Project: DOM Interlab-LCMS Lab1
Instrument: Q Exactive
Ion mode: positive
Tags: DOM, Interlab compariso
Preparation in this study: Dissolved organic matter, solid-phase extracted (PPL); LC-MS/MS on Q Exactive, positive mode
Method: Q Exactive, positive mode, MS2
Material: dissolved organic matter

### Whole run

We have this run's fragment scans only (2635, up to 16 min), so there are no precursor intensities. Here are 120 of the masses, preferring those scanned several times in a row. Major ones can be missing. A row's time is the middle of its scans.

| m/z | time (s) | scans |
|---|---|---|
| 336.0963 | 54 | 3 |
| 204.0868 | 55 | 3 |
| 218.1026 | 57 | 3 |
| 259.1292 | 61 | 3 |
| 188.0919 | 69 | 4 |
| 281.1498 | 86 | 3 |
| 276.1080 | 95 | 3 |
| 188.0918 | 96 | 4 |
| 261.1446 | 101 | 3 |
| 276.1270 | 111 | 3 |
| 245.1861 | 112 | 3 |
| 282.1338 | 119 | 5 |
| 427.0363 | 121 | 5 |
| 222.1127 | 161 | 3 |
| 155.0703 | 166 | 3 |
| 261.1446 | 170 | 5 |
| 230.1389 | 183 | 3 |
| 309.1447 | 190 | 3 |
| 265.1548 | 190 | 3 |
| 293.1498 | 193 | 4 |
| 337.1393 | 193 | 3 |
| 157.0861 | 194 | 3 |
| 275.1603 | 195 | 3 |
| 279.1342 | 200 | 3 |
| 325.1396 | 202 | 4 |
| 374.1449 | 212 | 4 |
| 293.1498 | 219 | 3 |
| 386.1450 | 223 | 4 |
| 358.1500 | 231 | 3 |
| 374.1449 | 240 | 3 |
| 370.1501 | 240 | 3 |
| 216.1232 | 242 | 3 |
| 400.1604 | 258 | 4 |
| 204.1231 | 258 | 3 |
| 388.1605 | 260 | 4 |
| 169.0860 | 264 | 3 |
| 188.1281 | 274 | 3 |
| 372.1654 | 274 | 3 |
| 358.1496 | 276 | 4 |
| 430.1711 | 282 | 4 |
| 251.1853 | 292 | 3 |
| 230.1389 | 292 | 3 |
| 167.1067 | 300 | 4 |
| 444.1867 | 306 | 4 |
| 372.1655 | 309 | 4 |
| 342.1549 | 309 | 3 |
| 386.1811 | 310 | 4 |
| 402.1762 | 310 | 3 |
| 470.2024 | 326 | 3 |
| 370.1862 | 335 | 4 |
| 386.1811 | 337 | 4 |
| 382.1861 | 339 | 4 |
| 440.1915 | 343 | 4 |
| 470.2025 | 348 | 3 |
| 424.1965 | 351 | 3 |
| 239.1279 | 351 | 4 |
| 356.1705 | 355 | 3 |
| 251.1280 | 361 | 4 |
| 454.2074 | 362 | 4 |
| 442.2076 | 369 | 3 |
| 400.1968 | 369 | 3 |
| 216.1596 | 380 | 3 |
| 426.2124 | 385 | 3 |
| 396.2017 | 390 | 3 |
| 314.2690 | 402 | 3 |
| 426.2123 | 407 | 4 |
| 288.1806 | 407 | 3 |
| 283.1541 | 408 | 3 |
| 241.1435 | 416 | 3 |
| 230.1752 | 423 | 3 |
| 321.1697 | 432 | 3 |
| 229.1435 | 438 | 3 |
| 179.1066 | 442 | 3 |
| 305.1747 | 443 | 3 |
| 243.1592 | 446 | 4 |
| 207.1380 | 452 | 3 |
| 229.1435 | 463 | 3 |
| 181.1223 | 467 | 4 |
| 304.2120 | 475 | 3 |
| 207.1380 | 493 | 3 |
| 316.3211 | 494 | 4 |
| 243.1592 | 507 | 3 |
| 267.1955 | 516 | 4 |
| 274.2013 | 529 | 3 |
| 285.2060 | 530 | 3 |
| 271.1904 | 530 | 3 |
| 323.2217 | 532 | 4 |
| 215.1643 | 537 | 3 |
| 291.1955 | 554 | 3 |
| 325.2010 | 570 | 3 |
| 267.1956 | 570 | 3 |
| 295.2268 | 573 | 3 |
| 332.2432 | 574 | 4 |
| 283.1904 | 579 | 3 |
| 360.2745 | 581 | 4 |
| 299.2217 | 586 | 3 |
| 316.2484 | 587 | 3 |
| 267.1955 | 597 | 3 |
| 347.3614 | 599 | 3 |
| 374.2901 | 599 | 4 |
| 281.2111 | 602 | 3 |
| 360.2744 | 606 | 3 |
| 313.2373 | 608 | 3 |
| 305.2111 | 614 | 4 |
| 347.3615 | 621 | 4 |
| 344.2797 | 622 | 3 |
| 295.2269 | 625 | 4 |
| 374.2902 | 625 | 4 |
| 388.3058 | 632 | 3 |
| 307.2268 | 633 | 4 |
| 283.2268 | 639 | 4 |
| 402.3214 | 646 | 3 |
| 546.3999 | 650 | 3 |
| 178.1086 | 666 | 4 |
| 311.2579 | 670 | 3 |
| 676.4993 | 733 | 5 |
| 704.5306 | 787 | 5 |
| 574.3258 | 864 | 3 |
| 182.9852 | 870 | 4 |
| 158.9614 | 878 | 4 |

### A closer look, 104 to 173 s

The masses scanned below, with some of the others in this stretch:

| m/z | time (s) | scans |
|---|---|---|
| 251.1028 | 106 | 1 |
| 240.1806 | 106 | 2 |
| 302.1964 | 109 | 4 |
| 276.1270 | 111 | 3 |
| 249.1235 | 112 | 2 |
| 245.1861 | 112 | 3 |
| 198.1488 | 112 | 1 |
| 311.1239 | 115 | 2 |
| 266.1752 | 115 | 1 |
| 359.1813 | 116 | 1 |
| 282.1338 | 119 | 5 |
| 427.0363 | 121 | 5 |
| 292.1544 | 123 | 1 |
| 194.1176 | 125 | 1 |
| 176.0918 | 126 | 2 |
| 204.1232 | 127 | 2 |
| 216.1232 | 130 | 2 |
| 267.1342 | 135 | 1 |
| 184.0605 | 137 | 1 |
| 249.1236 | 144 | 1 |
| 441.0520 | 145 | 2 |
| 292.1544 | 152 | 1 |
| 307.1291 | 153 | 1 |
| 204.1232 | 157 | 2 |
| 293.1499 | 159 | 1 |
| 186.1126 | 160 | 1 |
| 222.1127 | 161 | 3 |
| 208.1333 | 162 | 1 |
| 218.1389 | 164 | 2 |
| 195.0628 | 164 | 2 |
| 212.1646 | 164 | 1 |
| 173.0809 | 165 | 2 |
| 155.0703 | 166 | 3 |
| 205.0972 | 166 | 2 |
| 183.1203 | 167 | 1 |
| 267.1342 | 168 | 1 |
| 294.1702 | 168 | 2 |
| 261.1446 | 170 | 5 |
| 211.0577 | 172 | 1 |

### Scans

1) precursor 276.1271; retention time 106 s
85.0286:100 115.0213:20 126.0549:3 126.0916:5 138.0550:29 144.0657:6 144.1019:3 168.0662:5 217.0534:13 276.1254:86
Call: Tentative composition C12H22NO4S+.
Annotated peaks: 276.1254 C12H22NO4S+ (precursor); 217.0534 C9H13O4S+; 168.0662 C8H10NO3+; 144.0657 C6H10NO3+; 138.0550 C7H8NO2+; 126.0916 C7H12NO+; 115.0213 C5H7OS+; 85.0286 C4H5O2+

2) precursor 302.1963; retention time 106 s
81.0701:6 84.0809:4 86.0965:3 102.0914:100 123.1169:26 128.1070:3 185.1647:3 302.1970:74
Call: [M+H]+ of C15H27NO5; best candidate, uncertain: CC1(C)CC(OC(=O)CCC(=O)O)CC(C)(C)N1CCO.
Annotated peaks: 302.1970 C15H28NO5+ (precursor); 123.1169 C9H15+; 102.0914 C5H12NO+; 81.0701 C6H9+
Structure candidates for C15H27NO5 [M+H]+, most likely first: CC1(C)CC(OC(=O)CCC(=O)O)CC(C)(C)N1CCO, p=0.65; CC1(C)CC(O)CC(C)(C)N1CCOC(=O)CCC(=O)O, p=0.05; CCON1C(C)(C)CC(OC(=O)CCC(=O)O)CC1(C)C, p=0.04; CC(O)N1C(C)(C)CC(OC(=O)CCC(=O)O)CC1(C)C, p=0.03; none of these, p=0.23

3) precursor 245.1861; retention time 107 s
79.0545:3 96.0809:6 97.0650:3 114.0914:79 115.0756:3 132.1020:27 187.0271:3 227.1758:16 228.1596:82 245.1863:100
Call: Likely N-(6-aminohexanoyl)-6-aminohexanoic acid, NCCCCCC(=O)NCCCCCC(=O)O (C12H24N2O3, [M+H]+). Class: Fatty Acyls.
Annotated peaks: 245.1863 C12H25N2O3+ (precursor); 228.1596 C12H22NO3+; 227.1758 C12H23N2O2+; 132.1020 C6H14NO2+ (*NCCCCCC(=O)O); 115.0756 C6H11O2+ (*CCCCCC(=O)O); 114.0914 C6H12NO+ (*C(=O)CCCCCN); 96.0809 C6H10N+
Structure candidates for C12H24N2O3 [M+H]+, most likely first: N-(6-aminohexanoyl)-6-aminohexanoic acid, NCCCCCC(=O)NCCCCCC(=O)O, p=0.74; none of these, p=0.26

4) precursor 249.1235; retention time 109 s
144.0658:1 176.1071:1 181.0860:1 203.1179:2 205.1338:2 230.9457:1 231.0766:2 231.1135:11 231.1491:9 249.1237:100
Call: Tentative composition C13H17N2O3+. This spectrum alone may not be enough to confirm it.
Annotated peaks: 249.1237 C13H17N2O3+ (precursor); 231.1135 C13H15N2O2+; 205.1338 C12H17N2O+; 203.1179 C12H15N2O+; 181.0860 C10H13O3+; 176.1071 C11H14NO+; 144.0658 C6H10NO3+

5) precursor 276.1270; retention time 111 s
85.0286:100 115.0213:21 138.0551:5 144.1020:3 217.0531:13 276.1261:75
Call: Tentative composition C12H22NO4S+.
Annotated peaks: 276.1261 C12H22NO4S+ (precursor); 217.0531 C9H13O4S+; 138.0551 C7H8NO2+; 115.0213 C5H7OS+; 85.0286 C4H5O2+

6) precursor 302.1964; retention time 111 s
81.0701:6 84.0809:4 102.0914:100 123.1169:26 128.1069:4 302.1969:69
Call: [M+H]+ of C15H27NO5; best candidate, uncertain: CC1(C)CC(OC(=O)CCC(=O)O)CC(C)(C)N1CCO.
Annotated peaks: 302.1969 C15H28NO5+ (precursor); 123.1169 C9H15+; 102.0914 C5H12NO+; 81.0701 C6H9+
Structure candidates for C15H27NO5 [M+H]+, most likely first: CC1(C)CC(OC(=O)CCC(=O)O)CC(C)(C)N1CCO, p=0.55; CC1(C)CC(O)CC(C)(C)N1CCOC(=O)CCC(=O)O, p=0.07; CCON1C(C)(C)CC(OC(=O)CCC(=O)O)CC1(C)C, p=0.03; none of these, p=0.35

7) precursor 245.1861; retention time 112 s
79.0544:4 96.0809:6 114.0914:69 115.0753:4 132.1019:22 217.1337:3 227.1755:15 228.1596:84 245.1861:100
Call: Likely N-(6-aminohexanoyl)-6-aminohexanoic acid, NCCCCCC(=O)NCCCCCC(=O)O (C12H24N2O3, [M+H]+). Class: Fatty Acyls.
Annotated peaks: 245.1861 C12H25N2O3+ (precursor); 228.1596 C12H22NO3+; 227.1755 C12H23N2O2+; 132.1019 C6H14NO2+ (*NCCCCCC(=O)O); 115.0753 C6H11O2+ (*CCCCCC(=O)O); 114.0914 C6H12NO+ (*C(=O)CCCCCN); 96.0809 C6H10N+; 79.0544 C6H7+
Structure candidates for C12H24N2O3 [M+H]+, most likely first: N-(6-aminohexanoyl)-6-aminohexanoic acid, NCCCCCC(=O)NCCCCCC(=O)O, p=0.74; none of these, p=0.26

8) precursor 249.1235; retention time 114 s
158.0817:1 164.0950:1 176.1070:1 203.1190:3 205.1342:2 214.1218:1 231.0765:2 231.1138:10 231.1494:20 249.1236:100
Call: Tentative composition C13H17N2O3+.

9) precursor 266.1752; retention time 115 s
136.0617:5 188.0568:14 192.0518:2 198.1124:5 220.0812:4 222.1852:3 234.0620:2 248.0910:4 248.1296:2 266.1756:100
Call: Tentative composition C15H24NO3+. This spectrum alone may not be enough to confirm it.

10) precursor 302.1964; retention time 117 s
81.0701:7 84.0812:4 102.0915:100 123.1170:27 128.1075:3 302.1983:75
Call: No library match. Candidate ion formulas, none certain: C15H28NO5+ 0.89. Top candidate: [M+H]+ of C15H27NO5. Under C15H28NO5+: assigned ions: 123.1170 C9H15+, 102.0915 C5H12NO+, 81.0701 C6H9+.

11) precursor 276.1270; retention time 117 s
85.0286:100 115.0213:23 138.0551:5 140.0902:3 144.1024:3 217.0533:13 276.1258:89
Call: Tentative composition C12H22NO4S+.
Annotated peaks: 276.1258 C12H22NO4S+ (precursor); 217.0533 C9H13O4S+; 138.0551 C7H8NO2+; 115.0213 C5H7OS+; 85.0286 C4H5O2+

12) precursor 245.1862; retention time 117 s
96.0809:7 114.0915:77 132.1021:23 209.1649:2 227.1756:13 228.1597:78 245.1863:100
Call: Likely N-(6-aminohexanoyl)-6-aminohexanoic acid, NCCCCCC(=O)NCCCCCC(=O)O (C12H24N2O3, [M+H]+). Class: Fatty Acyls.
Annotated peaks: 245.1863 C12H25N2O3+ (precursor); 228.1597 C12H22NO3+; 227.1756 C12H23N2O2+; 132.1021 C6H14NO2+ (*NCCCCCC(=O)O); 114.0915 C6H12NO+ (*C(=O)CCCCCN); 96.0809 C6H10N+
Structure candidates for C12H24N2O3 [M+H]+, most likely first: N-(6-aminohexanoyl)-6-aminohexanoic acid, NCCCCCC(=O)NCCCCCC(=O)O, p=0.74; none of these, p=0.26

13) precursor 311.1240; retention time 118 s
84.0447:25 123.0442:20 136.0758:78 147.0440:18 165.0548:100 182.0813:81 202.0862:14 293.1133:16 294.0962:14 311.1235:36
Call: Level 2: Glutamyltyrosine | C14H18N2O6 | [M+H]+ | C(O)(CCC(N)C(=O)O)=NC(Cc1ccc(O)cc1)C(=O)O. Belongs to Organic acids and derivatives / Carboxylic acids and derivatives.
Annotated peaks: 311.1235 C14H19N2O6+ (precursor); 202.0862 C12H12NO2+; 182.0813 C9H12NO3+; 165.0548 C9H9O3+ (*C(Cc1ccc(O)cc1)C(=O)O); 147.0440 C9H7O2+; 136.0758 C8H10NO+ tyrosine immonium; 123.0442 C7H7O2+; 84.0447 C4H6NO+

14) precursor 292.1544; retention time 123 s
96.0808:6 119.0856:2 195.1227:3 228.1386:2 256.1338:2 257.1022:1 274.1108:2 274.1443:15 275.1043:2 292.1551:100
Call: C16H22NO4+; most likely C16H21NO4 as [M+H]+. No structure assigned.
Annotated peaks: 292.1551 C16H22NO4+ (precursor); 274.1443 C16H20NO3+; 256.1338 C16H18NO2+; 228.1386 C15H18NO+; 119.0856 C9H11+; 96.0808 C6H10N+

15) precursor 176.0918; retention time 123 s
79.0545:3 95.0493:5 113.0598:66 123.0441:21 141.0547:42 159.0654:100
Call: C7H14NO4+; most likely C7H10O4 as [M+NH4]+. No structure assigned.
Annotated peaks: 159.0654 C7H11O4+; 141.0547 C7H9O3+; 123.0441 C7H7O2+; 113.0598 C6H9O2+; 95.0493 C6H7O+

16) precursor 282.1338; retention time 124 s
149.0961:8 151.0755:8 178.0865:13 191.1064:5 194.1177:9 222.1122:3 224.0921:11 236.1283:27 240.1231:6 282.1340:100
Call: C14H20NO5+; most likely C14H19NO5 as [M+H]+. No structure assigned. Class: Carboxylic acids and derivatives.
Annotated peaks: 282.1340 C14H20NO5+ (precursor); 240.1231 C12H18NO4+; 236.1283 C13H18NO3+; 224.0921 C11H14NO4+; 222.1122 C12H16NO3+; 194.1177 C11H16NO2+; 191.1064 C12H15O2+; 178.0865 C10H12NO2+; 151.0755 C9H11O2+; 149.0961 C10H13O+
Structure candidates for C14H19NO5 [M+H]+, most likely first: CC(=O)C=CC=C(C)C1CNC(C(=O)O)C1CC(=O)O (in silico), p=0.22; none of these, p=0.78

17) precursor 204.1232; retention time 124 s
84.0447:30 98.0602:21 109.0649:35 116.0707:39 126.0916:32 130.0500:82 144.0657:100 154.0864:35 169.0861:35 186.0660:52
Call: Ion formula C9H18NO4+; adduct and structure open.
Annotated peaks: 169.0861 C9H13O3+; 154.0864 C8H12NO2+; 144.0657 C6H10NO3+; 130.0500 C5H8NO3+; 126.0916 C7H12NO+; 116.0707 C5H10NO2+; 109.0649 C7H9O+; 98.0602 C5H8NO+; 84.0447 C4H6NO+

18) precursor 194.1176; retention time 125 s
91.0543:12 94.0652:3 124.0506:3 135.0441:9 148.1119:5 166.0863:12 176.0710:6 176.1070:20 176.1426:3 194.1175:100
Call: Ion formula C11H16NO2+; adduct and structure open.
Annotated peaks: 194.1175 C11H16NO2+ (precursor); 176.1070 C11H14NO+; 166.0863 C9H12NO2+; 148.1119 C10H14N+; 135.0441 C8H7O2+; 94.0652 C6H8N+; 91.0543 C7H7+

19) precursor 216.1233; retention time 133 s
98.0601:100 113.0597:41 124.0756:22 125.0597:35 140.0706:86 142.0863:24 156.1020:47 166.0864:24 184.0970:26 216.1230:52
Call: Ion formula C10H18NO4+; adduct and structure open.
Annotated peaks: 216.1230 C10H18NO4+ (precursor); 184.0970 C9H14NO3+; 166.0864 C9H12NO2+; 156.1020 C8H14NO2+; 142.0863 C7H12NO2+; 140.0706 C7H10NO2+; 125.0597 C7H9O2+; 124.0756 C7H10NO+; 113.0597 C6H9O2+; 98.0601 C5H8NO+

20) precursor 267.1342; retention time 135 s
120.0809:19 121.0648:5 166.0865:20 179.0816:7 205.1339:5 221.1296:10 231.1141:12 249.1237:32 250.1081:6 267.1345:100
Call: C13H19N2O4+; most likely C13H18N2O4 as [M+H]+. No structure assigned.
Annotated peaks: 267.1345 C13H19N2O4+ (precursor); 250.1081 C13H16NO4+; 249.1237 C13H17N2O3+; 221.1296 C12H17N2O2+; 205.1339 C12H17N2O+; 179.0816 C9H11N2O2+; 166.0865 C9H12NO2+; 121.0648 C8H9O+; 120.0809 C8H10N+

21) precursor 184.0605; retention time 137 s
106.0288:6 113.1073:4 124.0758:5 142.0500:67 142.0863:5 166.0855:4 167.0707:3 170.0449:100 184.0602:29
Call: Ion formula C8H10NO4+; adduct and structure open. Class: Pyridines and derivatives.
Annotated peaks: 184.0602 C8H10NO4+ (precursor); 170.0449 C7H8NO4+; 142.0500 C6H8NO3+; 106.0288 C6H4NO+

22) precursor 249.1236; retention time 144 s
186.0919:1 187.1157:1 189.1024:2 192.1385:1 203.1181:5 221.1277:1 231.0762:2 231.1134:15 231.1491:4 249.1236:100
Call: Ion formula C13H17N2O3+; adduct and structure open.
Annotated peaks: 249.1236 C13H17N2O3+ (precursor); 231.1134 C13H15N2O2+; 221.1277 C12H17N2O2+; 203.1181 C12H15N2O+; 189.1024 C11H13N2O+; 186.0919 C12H12NO+

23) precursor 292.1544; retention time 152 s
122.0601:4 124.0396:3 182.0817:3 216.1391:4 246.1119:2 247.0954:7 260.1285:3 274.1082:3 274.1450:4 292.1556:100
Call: Ion formula C16H22NO4+; adduct and structure open.
Annotated peaks: 292.1556 C16H22NO4+ (precursor); 274.1450 C16H20NO3+; 260.1285 C15H18NO3+; 246.1119 C14H16NO3+; 216.1391 C14H18NO+; 182.0817 C9H12NO3+; 124.0396 C6H6NO2+; 122.0601 C7H8NO+

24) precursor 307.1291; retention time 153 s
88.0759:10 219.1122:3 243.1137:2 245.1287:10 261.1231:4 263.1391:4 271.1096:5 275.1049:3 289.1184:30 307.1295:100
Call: Ion formula C15H19N2O5+; adduct and structure open.
Annotated peaks: 307.1295 C15H19N2O5+ (precursor); 289.1184 C15H17N2O4+; 263.1391 C14H19N2O3+; 261.1231 C14H17N2O3+; 245.1287 C14H17N2O2+; 243.1137 C14H15N2O2+; 219.1122 C12H15N2O2+; 88.0759 C4H10NO+

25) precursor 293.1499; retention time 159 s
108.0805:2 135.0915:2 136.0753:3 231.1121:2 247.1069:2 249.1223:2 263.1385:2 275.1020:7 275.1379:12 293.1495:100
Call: Ion formula C15H21N2O4+; adduct and structure open.

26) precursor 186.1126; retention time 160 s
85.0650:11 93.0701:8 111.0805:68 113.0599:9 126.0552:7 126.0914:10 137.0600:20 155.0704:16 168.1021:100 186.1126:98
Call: Ion formula C9H16NO3+; adduct and structure open.
Annotated peaks: 186.1126 C9H16NO3+ (precursor); 168.1021 C9H14NO2+; 155.0704 C8H11O3+; 137.0600 C8H9O2+; 126.0914 C7H12NO+; 126.0552 C6H8NO2+; 113.0599 C6H9O2+; 111.0805 C7H11O+; 93.0701 C7H9+; 85.0650 C5H9O+

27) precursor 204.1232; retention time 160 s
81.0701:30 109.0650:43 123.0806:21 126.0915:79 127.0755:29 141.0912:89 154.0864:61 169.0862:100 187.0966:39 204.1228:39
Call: Ion formula C9H18NO4+; adduct and structure open.
Annotated peaks: 204.1228 C9H18NO4+ (precursor); 187.0966 C9H15O4+; 169.0862 C9H13O3+; 154.0864 C8H12NO2+; 141.0912 C8H13O2+; 127.0755 C7H11O2+; 123.0806 C8H11O+; 109.0650 C7H9O+; 81.0701 C6H9+

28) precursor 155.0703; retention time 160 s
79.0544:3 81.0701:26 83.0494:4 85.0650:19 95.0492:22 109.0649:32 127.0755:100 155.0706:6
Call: Ion formula C8H11O3+; adduct and structure open.
Annotated peaks: 155.0706 C8H11O3+ (precursor); 127.0755 C7H11O2+; 109.0649 C7H9O+; 95.0492 C6H7O+; 85.0650 C5H9O+; 81.0701 C6H9+

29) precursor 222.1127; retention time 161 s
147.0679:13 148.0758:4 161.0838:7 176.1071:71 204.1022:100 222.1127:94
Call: C12H16NO3+; most likely C12H15NO3 as [M+H]+. No structure assigned.
Annotated peaks: 222.1127 C12H16NO3+ (precursor); 204.1022 C12H14NO2+; 176.1071 C11H14NO+; 147.0679 C9H9NO+•

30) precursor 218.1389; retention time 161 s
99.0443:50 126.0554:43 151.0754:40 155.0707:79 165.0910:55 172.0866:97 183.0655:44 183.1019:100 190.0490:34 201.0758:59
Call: Ion formula C10H20NO4+; adduct and structure open.
Annotated peaks: 183.1019 C10H15O3+; 165.0910 C10H13O2+; 155.0707 C8H11O3+; 151.0754 C9H11O2+; 99.0443 C5H7O2+

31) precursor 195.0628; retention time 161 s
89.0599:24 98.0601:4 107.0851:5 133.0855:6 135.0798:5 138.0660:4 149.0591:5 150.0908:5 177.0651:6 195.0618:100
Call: Tentative composition C8H12NaO4+. This scan alone may not settle the call.

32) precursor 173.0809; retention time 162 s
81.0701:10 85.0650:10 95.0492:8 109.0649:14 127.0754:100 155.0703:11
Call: C8H13O4+; most likely C8H12O4 as [M+H]+. No structure assigned.
Annotated peaks: 155.0703 C8H11O3+; 127.0754 C7H11O2+; 109.0649 C7H9O+; 95.0492 C6H7O+; 85.0650 C5H9O+; 81.0701 C6H9+

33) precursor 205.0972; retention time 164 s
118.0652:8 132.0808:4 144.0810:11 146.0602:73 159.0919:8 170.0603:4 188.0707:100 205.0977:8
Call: [M+H]+ of Tryptophan (C11H12N2O2); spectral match. NC(Cc1c[nH]c2ccccc12)C(=O)O The isomer O=C(O)CNCc1c[nH]c2ccccc12 fits about as well. Belongs to Organoheterocyclic compounds / Indoles and derivatives.
Annotated peaks: 205.0977 C11H13N2O2+ (precursor); 188.0707 C11H10NO2+; 170.0603 C11H8NO+; 159.0919 C10H11N2+; 146.0602 C9H8NO+; 144.0810 C10H10N+; 132.0808 C9H10N+; 118.0652 C8H8N+

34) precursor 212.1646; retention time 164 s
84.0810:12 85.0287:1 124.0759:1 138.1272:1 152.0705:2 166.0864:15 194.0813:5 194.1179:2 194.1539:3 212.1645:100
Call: C12H22NO2+; most likely C12H21NO2 as [M+H]+. No structure assigned.

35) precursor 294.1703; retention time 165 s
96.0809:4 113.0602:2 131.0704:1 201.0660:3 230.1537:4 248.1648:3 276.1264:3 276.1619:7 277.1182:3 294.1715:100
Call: Ion formula C16H24NO4+; adduct and structure open.
Annotated peaks: 294.1715 C16H24NO4+ (precursor); 248.1648 C15H22NO2+; 230.1537 C15H20NO+; 131.0704 C6H11O3+; 113.0602 C6H9O2+; 96.0809 C6H10N+

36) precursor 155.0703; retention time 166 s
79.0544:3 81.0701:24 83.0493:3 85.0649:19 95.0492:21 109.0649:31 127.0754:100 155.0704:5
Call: Comes out with scan 32, and together they fit one molecule, C8H12O4, as [M+H]+ there and [M+H-H2O]+ here. So this ion is probably C8H11O3+.
Annotated peaks: 155.0704 C8H11O3+ (precursor); 127.0754 C7H11O2+; 109.0649 C7H9O+; 95.0492 C6H7O+; 85.0649 C5H9O+; 81.0701 C6H9+

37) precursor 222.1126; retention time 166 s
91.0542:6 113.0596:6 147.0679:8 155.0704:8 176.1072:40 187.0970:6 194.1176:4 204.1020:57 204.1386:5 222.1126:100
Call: Ion formula C12H16NO3+; adduct and structure open.
Annotated peaks: 222.1126 C12H16NO3+ (precursor); 204.1020 C12H14NO2+; 194.1176 C11H16NO2+; 176.1072 C11H14NO+; 155.0704 C8H11O3+; 147.0679 C9H9NO+•; 113.0596 C6H9O2+; 91.0542 C7H7+

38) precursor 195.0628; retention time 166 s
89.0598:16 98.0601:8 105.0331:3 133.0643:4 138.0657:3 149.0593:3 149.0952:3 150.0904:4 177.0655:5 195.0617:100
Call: Elutes with scan 32, and the two masses fit one molecule, C8H12O4, as [M+H]+ there and [M+Na]+ here. That would make the ion C8H12NaO4+.

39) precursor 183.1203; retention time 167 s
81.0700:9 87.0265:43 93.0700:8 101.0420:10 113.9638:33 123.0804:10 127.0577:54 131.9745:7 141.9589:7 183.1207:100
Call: Tentative composition C11H19S+.
Annotated peaks: 183.1207 C11H19S+ (precursor); 127.0577 C7H11S+; 101.0420 C5H9S+; 93.0700 C7H9+; 87.0265 C4H7S+; 81.0700 C6H9+

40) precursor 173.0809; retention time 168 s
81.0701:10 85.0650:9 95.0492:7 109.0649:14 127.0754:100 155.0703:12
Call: C8H13O4+; most likely C8H12O4 as [M+H]+. No structure assigned.
Annotated peaks: 155.0703 C8H11O3+; 127.0754 C7H11O2+; 109.0649 C7H9O+; 95.0492 C6H7O+; 85.0650 C5H9O+; 81.0701 C6H9+

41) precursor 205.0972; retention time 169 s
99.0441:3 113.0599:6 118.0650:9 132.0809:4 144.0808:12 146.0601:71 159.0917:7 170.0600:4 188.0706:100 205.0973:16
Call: Putatively Tryptophan (C11H12N2O2, [M+H]+): C(=O)(O)C(N)Cc1c[nH]c2ccccc12 Ambiguous: O=C(O)CNCc1c[nH]c2ccccc12 fits too. Class: Organoheterocyclic compounds > Indoles and derivatives.
Annotated peaks: 205.0973 C11H13N2O2+ (precursor); 188.0706 C11H10NO2+; 170.0600 C11H8NO+; 159.0917 C10H11N2+; 146.0601 C9H8NO+; 144.0808 C10H10N+; 132.0809 C9H10N+; 118.0650 C8H8N+

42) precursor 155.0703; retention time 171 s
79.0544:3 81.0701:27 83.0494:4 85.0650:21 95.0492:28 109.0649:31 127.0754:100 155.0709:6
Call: Elutes with scan 32, and the two masses fit one molecule, C8H12O4, as [M+H]+ there and [M+H-H2O]+ here. That would make the ion C8H11O3+.
Annotated peaks: 155.0709 C8H11O3+ (precursor); 127.0754 C7H11O2+; 109.0649 C7H9O+; 95.0492 C6H7O+; 85.0650 C5H9O+; 83.0494 C5H7O+; 81.0701 C6H9+; 79.0544 C6H7+

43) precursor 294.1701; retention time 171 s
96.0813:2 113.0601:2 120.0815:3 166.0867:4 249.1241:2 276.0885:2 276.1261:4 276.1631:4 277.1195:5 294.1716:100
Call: Tentative composition C16H24NO4+.
Annotated peaks: 294.1716 C16H24NO4+ (precursor); 166.0867 C9H12NO2+; 120.0815 C8H10N+; 113.0601 C6H9O2+; 96.0813 C6H10N+

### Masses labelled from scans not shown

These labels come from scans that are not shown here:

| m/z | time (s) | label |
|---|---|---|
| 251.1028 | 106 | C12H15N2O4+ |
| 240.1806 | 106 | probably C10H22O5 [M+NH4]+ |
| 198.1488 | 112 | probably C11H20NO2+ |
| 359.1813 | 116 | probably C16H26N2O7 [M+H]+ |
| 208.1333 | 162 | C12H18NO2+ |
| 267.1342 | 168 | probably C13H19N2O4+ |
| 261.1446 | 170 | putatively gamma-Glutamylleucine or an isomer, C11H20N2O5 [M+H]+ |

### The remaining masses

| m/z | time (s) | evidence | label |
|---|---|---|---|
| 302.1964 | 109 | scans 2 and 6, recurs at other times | tentatively CC1(C)CC(OC(=O)CCC(=O)O)CC(C)(C)N1CCO, C15H27NO5 [M+H]+, usually a lab contaminant (perhaps background, or a peak's tail) |
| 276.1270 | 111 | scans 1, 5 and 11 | tentatively C12H22NO4S+ |
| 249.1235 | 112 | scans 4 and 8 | tentatively C13H17N2O3+ |
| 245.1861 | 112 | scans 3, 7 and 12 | likely N-(6-aminohexanoyl)-6-aminohexanoic acid, C12H24N2O3 [M+H]+, usually a lab contaminant |
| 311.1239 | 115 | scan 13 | putatively Glutamyltyrosine, C14H18N2O6 [M+H]+ |
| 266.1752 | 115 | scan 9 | tentatively C15H24NO3+ |
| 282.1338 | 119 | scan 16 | probably C14H19NO5 [M+H]+ |
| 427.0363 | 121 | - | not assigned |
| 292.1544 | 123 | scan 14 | probably C16H21NO4 [M+H]+ |
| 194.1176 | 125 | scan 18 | C11H16NO2+ |
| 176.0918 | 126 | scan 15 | probably C7H10O4 [M+NH4]+ |
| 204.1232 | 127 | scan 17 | C9H18NO4+ |
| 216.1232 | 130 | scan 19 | C10H18NO4+ |
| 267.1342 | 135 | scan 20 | probably C13H18N2O4 [M+H]+ |
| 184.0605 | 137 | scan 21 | C8H10NO4+ |
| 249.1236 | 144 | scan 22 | C13H17N2O3+ |
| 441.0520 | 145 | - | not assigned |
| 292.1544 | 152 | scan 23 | C16H22NO4+ |
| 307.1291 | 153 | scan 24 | C15H19N2O5+ |
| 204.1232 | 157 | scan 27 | C9H18NO4+ |
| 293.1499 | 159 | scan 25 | probably C15H21N2O4+ |
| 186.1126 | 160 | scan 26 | C9H16NO3+ |
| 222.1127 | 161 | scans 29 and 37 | probably C12H15NO3 [M+H]+ |
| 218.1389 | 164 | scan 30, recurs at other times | C10H20NO4+ (perhaps background, or a peak's tail) |
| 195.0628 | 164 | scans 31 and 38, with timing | probably [M+Na]+ of the molecule that gives 173.0809 (C8H12O4) |
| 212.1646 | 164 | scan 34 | probably C12H21NO2 [M+H]+ |
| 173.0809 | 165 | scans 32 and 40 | probably C8H12O4 [M+H]+ |
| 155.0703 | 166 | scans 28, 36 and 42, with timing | probably [M+H-H2O]+ of the molecule that gives 173.0809 (C8H12O4) |
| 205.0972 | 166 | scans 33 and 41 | putatively Tryptophan or an isomer, C11H12N2O2 [M+H]+ |
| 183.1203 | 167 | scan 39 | tentatively C11H19S+ |
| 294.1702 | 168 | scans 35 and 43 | C16H24NO4+ |
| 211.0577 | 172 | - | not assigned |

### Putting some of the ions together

- At 165 s, 3 masses probably come from one molecule, C8H12O4: 173.0809 [M+H]+, 195.0628 [M+Na]+ and 155.0703 [M+H-H2O]+.